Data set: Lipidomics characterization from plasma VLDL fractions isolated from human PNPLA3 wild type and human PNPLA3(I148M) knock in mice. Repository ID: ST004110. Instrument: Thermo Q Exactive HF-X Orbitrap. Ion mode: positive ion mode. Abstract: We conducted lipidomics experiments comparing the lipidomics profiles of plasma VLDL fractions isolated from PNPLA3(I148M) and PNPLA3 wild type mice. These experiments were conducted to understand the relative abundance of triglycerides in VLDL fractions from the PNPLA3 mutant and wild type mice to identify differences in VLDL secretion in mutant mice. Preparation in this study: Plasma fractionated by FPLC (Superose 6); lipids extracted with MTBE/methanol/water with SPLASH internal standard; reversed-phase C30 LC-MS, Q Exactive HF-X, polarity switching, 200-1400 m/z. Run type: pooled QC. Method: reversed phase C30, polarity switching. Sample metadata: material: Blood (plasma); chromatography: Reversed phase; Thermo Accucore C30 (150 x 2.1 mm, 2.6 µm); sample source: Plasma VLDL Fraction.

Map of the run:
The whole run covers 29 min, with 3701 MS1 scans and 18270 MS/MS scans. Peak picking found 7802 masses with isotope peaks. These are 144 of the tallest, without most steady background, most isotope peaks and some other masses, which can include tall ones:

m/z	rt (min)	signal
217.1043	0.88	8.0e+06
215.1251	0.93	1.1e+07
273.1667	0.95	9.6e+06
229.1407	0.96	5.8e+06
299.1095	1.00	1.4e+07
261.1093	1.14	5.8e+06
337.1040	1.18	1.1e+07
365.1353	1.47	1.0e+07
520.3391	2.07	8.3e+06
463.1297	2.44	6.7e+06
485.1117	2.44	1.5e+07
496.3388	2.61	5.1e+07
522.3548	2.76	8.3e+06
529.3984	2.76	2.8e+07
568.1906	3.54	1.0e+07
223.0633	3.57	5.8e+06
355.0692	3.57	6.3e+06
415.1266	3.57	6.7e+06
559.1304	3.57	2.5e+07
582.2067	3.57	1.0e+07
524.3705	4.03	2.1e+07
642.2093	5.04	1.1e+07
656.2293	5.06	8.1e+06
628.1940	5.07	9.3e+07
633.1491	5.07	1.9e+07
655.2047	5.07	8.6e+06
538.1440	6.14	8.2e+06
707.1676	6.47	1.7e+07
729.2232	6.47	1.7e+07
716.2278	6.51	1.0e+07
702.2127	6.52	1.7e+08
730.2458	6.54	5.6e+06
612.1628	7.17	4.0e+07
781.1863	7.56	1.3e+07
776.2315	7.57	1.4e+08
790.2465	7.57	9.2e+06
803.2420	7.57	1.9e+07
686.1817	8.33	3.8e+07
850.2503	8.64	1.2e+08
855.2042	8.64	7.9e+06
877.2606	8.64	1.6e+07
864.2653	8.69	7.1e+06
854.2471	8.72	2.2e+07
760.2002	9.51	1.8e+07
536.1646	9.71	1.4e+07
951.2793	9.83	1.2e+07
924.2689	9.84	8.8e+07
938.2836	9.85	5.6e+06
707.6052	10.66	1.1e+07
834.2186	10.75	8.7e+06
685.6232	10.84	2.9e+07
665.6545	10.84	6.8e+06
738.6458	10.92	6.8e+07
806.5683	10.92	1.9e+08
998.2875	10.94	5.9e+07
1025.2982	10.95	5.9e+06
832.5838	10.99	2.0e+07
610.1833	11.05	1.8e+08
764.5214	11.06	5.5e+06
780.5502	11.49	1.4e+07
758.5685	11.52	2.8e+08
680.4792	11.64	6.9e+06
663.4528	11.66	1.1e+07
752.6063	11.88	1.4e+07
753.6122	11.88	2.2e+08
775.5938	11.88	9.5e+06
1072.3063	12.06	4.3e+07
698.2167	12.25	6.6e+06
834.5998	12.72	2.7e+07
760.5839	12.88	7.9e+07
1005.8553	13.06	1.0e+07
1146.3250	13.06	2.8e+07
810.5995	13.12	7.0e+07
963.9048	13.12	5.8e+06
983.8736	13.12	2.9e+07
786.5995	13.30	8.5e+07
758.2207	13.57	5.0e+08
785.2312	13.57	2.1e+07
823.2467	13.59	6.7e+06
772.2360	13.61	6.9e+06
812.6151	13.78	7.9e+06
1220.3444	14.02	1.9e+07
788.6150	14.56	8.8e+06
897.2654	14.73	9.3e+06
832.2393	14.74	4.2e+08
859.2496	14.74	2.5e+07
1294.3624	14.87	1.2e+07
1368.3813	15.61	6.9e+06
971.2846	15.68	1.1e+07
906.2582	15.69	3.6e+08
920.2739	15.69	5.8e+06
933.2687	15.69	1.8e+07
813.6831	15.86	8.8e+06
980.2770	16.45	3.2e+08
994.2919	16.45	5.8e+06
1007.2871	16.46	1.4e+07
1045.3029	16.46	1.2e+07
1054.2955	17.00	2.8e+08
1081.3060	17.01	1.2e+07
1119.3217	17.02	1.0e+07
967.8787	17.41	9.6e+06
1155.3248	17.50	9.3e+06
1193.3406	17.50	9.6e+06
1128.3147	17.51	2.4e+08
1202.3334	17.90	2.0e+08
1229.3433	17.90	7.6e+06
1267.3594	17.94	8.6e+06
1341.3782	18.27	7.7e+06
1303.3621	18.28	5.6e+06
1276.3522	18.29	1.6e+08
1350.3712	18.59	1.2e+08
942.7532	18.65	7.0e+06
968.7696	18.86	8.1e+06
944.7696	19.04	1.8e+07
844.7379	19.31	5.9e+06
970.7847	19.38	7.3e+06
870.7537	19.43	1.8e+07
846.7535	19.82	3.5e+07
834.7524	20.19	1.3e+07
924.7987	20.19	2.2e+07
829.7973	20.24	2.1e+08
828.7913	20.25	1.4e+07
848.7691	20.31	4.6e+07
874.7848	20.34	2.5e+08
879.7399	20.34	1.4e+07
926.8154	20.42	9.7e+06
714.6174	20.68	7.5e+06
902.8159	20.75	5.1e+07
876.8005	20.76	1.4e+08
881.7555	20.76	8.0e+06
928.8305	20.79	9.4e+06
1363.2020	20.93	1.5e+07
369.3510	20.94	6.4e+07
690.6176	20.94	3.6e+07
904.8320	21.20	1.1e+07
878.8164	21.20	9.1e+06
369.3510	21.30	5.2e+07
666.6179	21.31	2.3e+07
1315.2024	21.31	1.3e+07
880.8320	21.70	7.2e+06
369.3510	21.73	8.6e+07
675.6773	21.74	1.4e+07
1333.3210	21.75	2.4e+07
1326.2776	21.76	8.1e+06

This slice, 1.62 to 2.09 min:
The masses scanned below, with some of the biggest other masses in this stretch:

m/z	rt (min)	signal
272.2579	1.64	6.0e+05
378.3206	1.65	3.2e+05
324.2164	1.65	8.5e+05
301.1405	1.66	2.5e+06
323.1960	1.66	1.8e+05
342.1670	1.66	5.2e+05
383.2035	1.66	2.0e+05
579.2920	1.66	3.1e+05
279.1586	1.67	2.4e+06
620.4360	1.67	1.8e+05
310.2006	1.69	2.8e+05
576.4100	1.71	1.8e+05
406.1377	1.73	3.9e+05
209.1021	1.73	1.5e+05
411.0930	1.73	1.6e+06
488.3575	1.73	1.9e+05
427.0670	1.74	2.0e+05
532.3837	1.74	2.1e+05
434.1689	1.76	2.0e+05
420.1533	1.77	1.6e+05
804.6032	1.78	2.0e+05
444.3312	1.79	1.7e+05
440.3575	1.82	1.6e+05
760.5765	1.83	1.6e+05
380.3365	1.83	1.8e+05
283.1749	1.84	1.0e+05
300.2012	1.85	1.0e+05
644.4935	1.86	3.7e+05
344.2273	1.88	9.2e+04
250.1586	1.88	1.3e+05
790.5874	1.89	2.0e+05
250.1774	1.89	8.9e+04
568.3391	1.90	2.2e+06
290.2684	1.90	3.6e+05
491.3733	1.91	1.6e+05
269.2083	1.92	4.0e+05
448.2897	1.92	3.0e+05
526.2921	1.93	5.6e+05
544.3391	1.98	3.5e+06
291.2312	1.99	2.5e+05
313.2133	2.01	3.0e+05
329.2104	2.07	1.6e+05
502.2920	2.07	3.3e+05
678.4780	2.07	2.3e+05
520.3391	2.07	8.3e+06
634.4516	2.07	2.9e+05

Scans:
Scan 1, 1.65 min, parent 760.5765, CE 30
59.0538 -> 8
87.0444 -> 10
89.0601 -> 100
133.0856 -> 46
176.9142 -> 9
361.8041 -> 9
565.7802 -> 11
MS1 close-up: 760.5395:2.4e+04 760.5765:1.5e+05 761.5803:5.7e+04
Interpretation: Likely formula C38H78O13 ([M+NH4]+, ion C38H82NO13+).
Annotated peaks: 87.0444: C4H7O2+ | 89.0601: C4H9O2+ | 133.0856: C6H13O3+
Chance of each structure for C38H78O13 [M+NH4]+: CCCCCCCCCCCCCCOCCOCCOCCOCCOCCOCCOCCOCCOCCOCCOCCOCCO, p=37% | not listed, p=63%

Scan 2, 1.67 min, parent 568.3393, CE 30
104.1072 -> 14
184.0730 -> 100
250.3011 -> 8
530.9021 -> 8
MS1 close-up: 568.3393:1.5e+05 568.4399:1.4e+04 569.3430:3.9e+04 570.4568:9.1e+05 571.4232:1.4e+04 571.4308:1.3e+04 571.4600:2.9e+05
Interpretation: Likely the lipid LPC 22:6 (C30H50NO7P, [M+H]+).
Annotated peaks: 104.1072: C5H14NO+ | 184.0730: C5H15NO4P+

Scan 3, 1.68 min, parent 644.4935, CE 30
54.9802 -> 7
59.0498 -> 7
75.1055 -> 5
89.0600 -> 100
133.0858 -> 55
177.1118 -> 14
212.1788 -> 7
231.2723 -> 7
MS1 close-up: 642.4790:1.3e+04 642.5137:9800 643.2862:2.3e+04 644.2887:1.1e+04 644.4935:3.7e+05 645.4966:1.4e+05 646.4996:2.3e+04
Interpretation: Likely formula C32H66O11 ([M+NH4]+, ion C32H70NO11+).
Annotated peaks: 59.0498: C3H7O+ | 89.0600: C4H9O2+ | 133.0858: C6H13O3+ | 177.1118: C8H17O4+
Chance of each structure for C32H66O11 [M+NH4]+: CCCCCCCCCCCCOCCOCCOCCOCCOCCOCCOCCOCCOCCOCCO, p=20% | CC(C)CC(C)CC(CC(C)C)OCCOCCOCCOCCOCCOCCOCCOCCOCCOCCO, p=6% | CCCCCCCCCCC(C)OCCOCCOCCOCCOCCOCCOCCOCCOCCOCCO (in silico), p=4% | not listed, p=70%

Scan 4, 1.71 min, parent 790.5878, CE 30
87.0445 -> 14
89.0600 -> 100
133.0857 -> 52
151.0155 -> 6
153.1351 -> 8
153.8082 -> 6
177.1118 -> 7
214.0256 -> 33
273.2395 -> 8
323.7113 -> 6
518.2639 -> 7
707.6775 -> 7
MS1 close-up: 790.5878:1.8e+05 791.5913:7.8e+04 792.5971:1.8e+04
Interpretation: Tentative composition C39H84NO14+.
Annotated peaks: 87.0445: C4H7O2+ | 89.0600: C4H9O2+ | 133.0857: C6H13O3+ | 177.1118: C8H17O4+
Chance of each structure for C39H80O14 [M+NH4]+: CCCCCCCCCCCCCOCCOCCOCCOCCOCCOCCOCCOCCOCCOCCOCCOCCOCCO, p=28% | not listed, p=72%

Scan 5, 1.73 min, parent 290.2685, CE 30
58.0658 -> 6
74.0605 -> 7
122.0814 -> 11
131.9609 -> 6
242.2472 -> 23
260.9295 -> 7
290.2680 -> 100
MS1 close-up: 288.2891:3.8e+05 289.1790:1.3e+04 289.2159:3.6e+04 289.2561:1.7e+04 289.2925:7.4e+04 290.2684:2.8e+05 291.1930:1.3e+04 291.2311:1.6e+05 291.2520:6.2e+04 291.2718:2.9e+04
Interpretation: Ion formula C16H36NO3+; adduct and structure open. Class: Organonitrogen compounds.
Annotated peaks: 58.0658: C3H8N+ | 74.0605: C3H8NO+ | 122.0814: C4H12NO3+ | 242.2472: C15H32NO+ (loss of CH4O2) | 290.2680: precursor
Chance of each structure for C16H35NO3 [M+H]+: N,N-bis(2-hydroxyethyl)dodecan-1-amine oxide, CCCCCCCCCCCC[N+]([O-])(CCO)CCO, p=32% | not listed, p=68%

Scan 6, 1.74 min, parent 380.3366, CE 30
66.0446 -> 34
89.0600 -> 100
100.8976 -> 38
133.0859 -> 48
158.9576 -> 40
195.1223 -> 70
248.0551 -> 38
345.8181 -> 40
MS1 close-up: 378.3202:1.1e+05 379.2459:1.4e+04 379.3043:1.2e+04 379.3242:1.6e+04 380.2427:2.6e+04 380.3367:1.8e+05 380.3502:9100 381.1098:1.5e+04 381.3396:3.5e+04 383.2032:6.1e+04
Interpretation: Likely 3,6,9,12-Tetraoxatetracosan-1-ol, CCCCCCCCCCCCOCCOCCOCCOCCO or a close isomer (C20H42O5, [M+NH4]+).
Annotated peaks: 195.1223: C8H19O5+

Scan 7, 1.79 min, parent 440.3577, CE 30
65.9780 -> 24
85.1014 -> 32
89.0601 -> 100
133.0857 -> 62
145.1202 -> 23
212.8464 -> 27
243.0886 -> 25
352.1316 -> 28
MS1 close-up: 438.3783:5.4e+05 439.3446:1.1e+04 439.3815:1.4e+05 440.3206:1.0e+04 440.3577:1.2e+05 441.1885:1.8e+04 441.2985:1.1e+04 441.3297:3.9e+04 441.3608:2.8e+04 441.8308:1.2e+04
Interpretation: Fragments with one fitting formula: 133.0857 C6H13O3+, 89.0601 C4H9O2+, 85.1014 C6H13+. Formula: undetermined. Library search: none.

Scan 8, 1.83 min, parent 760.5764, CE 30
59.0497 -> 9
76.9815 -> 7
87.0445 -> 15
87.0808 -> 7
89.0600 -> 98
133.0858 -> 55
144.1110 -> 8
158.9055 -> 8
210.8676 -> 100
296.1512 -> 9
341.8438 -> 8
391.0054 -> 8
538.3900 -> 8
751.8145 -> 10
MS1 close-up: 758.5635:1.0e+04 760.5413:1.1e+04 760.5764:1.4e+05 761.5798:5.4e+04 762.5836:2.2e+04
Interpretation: Tentative composition C38H82NO13+. A better scan would help confirm this.
Annotated peaks: 59.0497: C3H7O+ | 87.0445: C4H7O2+ | 87.0808: C5H11O+ | 89.0600: C4H9O2+ | 133.0858: C6H13O3+
Chance of each structure for C38H78O13 [M+NH4]+: CCCCCCCCCCCCCCOCCOCCOCCOCCOCCOCCOCCOCCOCCOCCOCCOCCO, p=24% | not listed, p=76%

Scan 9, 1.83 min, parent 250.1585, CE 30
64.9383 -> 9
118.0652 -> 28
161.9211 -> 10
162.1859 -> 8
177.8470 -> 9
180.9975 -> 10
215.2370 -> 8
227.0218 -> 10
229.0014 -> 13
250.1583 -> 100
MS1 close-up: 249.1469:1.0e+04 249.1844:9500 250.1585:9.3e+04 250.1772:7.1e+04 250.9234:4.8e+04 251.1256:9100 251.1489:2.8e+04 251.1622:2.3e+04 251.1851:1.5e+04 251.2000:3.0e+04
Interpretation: Tentative composition C18H20N+.

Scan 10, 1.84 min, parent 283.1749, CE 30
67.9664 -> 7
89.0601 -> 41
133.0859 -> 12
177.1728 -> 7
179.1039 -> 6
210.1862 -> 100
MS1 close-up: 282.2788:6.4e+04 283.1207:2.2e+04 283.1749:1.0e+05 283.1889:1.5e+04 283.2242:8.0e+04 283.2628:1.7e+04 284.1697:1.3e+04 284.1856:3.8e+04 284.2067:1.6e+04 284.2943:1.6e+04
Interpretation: Tentative composition C12H27O7+. Much of the strong signal is not assigned to this ion. The spectrum may be mixed.

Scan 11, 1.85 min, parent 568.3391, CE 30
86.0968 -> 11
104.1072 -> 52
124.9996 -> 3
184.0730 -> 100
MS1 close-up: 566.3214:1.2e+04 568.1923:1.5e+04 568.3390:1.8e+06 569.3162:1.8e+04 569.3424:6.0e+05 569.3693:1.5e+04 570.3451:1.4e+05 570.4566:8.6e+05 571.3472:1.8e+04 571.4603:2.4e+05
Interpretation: Fragments are those of a lysophosphatidylcholine. Mass fits LPC 22:6, C30H50NO7P, as [M+H]+. Double-bond position and branching are not determined.
Annotated peaks: 86.0968: C5H12N+ | 104.1072: C5H14NO+ | 184.0730: C5H15NO4P+

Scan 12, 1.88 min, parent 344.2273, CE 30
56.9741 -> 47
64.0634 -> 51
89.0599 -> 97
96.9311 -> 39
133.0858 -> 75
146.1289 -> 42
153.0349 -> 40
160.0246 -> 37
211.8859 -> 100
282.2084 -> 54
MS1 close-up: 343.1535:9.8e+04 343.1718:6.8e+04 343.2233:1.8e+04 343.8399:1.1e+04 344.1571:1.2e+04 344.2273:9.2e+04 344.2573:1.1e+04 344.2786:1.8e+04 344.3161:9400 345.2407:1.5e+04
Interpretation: Tentative composition C14H34NO8+. Much of the strong signal is not assigned to this ion.

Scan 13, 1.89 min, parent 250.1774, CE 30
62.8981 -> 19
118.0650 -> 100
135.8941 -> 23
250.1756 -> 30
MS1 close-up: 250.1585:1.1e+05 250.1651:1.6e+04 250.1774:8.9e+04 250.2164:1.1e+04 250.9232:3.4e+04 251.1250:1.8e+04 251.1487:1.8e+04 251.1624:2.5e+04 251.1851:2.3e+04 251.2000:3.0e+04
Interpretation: Ion formula C13H25NNaO2+; adduct and structure open. This ion alone may not settle the call. The spectrum may be mixed.

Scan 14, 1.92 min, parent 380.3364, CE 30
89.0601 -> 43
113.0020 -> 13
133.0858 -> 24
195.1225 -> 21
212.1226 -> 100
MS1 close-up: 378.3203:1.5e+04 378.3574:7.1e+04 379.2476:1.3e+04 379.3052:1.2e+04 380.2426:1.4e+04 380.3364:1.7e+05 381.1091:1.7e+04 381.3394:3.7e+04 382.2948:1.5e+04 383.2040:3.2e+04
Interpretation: Tentative composition C20H46NO5+. Much of the strong signal is not assigned to this ion.

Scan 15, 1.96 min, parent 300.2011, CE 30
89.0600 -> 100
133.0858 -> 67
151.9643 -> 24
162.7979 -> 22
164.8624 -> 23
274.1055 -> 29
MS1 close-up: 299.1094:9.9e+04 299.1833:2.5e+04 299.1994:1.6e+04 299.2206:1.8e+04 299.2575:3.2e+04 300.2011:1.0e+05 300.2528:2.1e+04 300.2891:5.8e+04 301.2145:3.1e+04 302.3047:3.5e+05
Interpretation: Tentatively Hexaethylene glycol, OCCOCCOCCOCCOCCOCCO (C12H26O7, [M+NH4]+).
Annotated peaks: 89.0600: C4H9O2+ | 133.0858: C6H13O3+
Chance of each structure for C12H26O7 [M+NH4]+: Hexaethylene glycol, OCCOCCOCCOCCOCCOCCO, p=56% | not listed, p=44%

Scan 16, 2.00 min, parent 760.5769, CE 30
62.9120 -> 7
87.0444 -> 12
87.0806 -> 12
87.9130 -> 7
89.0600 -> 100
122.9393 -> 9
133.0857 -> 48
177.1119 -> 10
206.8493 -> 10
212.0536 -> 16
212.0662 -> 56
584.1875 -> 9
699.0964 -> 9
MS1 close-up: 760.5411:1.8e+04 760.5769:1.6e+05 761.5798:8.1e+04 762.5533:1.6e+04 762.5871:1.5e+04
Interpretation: Likely formula C38H78O13 ([M+NH4]+, ion C38H82NO13+).
Annotated peaks: 87.0444: C4H7O2+ | 87.0806: C5H11O+ | 89.0600: C4H9O2+ | 133.0857: C6H13O3+ | 177.1119: C8H17O4+
Chance of each structure for C38H78O13 [M+NH4]+: CCCCCCCCCCCCCCOCCOCCOCCOCCOCCOCCOCCOCCOCCOCCOCCOCCO, p=37% | not listed, p=63%

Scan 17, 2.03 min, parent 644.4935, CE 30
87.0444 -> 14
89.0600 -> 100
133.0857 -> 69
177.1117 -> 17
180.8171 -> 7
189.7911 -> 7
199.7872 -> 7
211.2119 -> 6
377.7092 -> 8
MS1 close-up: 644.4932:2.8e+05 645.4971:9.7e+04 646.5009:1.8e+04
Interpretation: Likely formula C32H66O11 ([M+NH4]+, ion C32H70NO11+).
Annotated peaks: 87.0444: C4H7O2+ | 89.0600: C4H9O2+ | 133.0857: C6H13O3+ | 177.1117: C8H17O4+
Chance of each structure for C32H66O11 [M+NH4]+: CCCCCCCCCCCCOCCOCCOCCOCCOCCOCCOCCOCCOCCOCCO, p=20% | CC(C)CC(C)CC(CC(C)C)OCCOCCOCCOCCOCCOCCOCCOCCOCCOCCO, p=6% | CCCCCCCCCCC(C)OCCOCCOCCOCCOCCOCCOCCOCCOCCOCCO (in silico), p=4% | not listed, p=70%

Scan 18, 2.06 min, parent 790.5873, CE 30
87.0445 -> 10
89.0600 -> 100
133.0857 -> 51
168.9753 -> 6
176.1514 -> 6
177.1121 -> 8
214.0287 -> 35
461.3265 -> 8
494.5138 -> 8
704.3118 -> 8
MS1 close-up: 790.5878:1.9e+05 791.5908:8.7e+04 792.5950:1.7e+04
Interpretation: Tentative composition C39H84NO14+.
Annotated peaks: 87.0445: C4H7O2+ | 89.0600: C4H9O2+ | 133.0857: C6H13O3+ | 177.1121: C8H17O4+
Chance of each structure for C39H80O14 [M+NH4]+: CCCCCCCCCCCCCOCCOCCOCCOCCOCCOCCOCCOCCOCCOCCOCCOCCOCCO, p=28% | not listed, p=72%

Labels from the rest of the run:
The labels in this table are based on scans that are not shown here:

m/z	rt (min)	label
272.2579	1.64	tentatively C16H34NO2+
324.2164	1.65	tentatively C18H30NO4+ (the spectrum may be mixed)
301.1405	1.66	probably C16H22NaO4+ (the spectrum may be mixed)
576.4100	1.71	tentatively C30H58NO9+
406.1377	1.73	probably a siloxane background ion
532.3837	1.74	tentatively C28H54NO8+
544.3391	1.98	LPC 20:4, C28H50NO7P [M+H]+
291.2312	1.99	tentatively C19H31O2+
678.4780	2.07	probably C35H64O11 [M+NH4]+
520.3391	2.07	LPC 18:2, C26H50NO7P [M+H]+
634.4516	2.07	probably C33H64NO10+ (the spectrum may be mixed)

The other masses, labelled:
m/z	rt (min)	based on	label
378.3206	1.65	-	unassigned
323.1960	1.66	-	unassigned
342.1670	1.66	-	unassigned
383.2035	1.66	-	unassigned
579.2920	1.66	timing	probably [2M+Na]+ of the molecule that gives 301.1405 (C16H22O4)
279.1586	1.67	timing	probably [M+H]+ of the molecule that gives 301.1405 (C16H22O4)
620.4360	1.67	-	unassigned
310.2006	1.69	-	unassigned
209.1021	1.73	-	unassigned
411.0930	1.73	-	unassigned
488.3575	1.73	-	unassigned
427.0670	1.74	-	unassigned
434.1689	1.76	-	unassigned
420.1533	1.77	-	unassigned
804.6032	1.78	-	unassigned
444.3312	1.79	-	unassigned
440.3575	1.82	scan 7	unassigned
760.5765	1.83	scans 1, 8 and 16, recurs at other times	probably C38H78O13 [M+NH4]+ (perhaps background, or a peak's tail)
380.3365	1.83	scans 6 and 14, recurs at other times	likely 3,6,9,12-Tetraoxatetracosan-1-ol or an isomer, C20H42O5 [M+NH4]+, usually a lab contaminant (perhaps background, or a peak's tail)
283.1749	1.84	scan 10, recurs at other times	tentatively C12H27O7+ (the spectrum may be mixed) (perhaps background, or a peak's tail)
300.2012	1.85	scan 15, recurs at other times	tentatively Hexaethylene glycol, C12H26O7 [M+NH4]+, usually a lab contaminant (perhaps background, or a peak's tail)
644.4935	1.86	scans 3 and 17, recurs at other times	probably C32H66O11 [M+NH4]+ (perhaps background, or a peak's tail)
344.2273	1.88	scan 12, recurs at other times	tentatively C14H34NO8+ (the spectrum may be mixed) (perhaps background, or a peak's tail)
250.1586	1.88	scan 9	tentatively C18H20N+
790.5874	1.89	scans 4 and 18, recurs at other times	tentatively C39H84NO14+ (perhaps background, or a peak's tail)
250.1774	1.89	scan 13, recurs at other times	probably C13H25NNaO2+ (the spectrum may be mixed) (perhaps background, or a peak's tail)
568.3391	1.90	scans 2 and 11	likely LPC 22:6, C30H50NO7P [M+H]+
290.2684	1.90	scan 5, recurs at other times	C16H36NO3+ (perhaps background, or a peak's tail)
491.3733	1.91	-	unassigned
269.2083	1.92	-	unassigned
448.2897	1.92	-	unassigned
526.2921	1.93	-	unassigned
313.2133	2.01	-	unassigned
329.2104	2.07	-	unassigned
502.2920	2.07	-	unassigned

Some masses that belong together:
- At 1.66 min, 3 masses probably come from one molecule, C16H22O4: 301.1405 [M+Na]+, 279.1586 [M+H]+ and 579.2920 [2M+Na]+.